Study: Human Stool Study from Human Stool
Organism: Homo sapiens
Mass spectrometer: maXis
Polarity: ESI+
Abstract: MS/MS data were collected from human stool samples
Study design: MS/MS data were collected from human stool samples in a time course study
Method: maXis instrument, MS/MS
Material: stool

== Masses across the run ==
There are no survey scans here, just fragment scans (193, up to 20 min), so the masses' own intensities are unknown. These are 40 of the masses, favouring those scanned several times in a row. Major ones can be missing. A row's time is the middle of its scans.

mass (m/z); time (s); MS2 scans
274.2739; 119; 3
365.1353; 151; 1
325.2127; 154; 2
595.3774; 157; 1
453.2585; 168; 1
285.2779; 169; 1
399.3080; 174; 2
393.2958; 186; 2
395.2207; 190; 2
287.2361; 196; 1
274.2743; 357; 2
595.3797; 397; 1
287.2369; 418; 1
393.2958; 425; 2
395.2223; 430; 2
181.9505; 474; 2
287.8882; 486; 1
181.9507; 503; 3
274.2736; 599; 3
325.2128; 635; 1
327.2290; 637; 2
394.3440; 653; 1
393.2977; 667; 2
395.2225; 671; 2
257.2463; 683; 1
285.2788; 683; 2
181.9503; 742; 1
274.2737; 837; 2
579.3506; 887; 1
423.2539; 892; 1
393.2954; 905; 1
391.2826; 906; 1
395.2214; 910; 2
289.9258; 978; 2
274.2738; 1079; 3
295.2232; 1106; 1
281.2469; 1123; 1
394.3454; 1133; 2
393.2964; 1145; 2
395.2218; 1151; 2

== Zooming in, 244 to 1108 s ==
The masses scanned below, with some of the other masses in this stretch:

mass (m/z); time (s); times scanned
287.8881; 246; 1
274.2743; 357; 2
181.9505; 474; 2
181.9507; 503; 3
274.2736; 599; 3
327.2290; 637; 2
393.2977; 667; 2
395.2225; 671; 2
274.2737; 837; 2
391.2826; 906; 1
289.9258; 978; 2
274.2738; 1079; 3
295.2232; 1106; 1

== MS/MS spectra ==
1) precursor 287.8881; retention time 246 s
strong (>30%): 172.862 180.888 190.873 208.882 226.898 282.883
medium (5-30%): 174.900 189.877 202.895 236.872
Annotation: No formula scored well. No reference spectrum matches.

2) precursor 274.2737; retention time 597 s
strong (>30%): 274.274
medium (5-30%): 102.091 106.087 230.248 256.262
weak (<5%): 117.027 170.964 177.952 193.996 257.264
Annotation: Composition C16H36NO2+; not identified further. (p = 0.92).
Peaks: 102.091: C5H12NO+; 106.087: C4H12NO2+; 230.248: C14H32NO+ (C2H4O lost); 256.262: C16H34NO+ (H2O lost); 274.274: C16H36NO2+ precursor
Chance of each structure: Lauryldiethanolamine, CCCCCCCCCCCCN(CCO)CCO as [M+H]+ 24%; Palmitic acid, CCCCCCCCCCCCCCCC(=O)O as [M+NH4]+ 15%; not listed 61%

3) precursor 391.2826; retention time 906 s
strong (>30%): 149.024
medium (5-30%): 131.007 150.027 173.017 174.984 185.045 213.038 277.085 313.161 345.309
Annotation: Composition C24H39O4+; not identified further. A better scan would help confirm this. Some main peaks are unassigned, so the spectrum may be mixed.

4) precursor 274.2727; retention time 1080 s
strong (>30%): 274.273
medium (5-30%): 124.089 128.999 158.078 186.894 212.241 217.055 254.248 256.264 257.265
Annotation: Tentative composition C16H36NO2+. A better scan would help confirm this. Some main peaks are unassigned, so the spectrum may be mixed.

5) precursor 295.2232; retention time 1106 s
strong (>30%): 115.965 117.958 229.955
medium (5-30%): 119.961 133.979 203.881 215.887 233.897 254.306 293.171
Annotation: No formula scored well. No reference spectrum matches.

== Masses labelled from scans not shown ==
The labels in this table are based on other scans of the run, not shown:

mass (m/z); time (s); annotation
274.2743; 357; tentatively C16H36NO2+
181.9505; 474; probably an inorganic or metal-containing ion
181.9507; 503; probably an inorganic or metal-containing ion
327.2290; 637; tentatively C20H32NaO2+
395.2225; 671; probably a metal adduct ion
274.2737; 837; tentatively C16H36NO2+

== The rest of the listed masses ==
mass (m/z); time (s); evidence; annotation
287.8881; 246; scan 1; unknown
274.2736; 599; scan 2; C16H36NO2+
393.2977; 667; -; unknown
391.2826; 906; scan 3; probably C24H39O4+ (the spectrum may be mixed)
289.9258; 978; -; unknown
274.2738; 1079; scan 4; tentatively C16H36NO2+ (the spectrum may be mixed)
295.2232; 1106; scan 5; unknown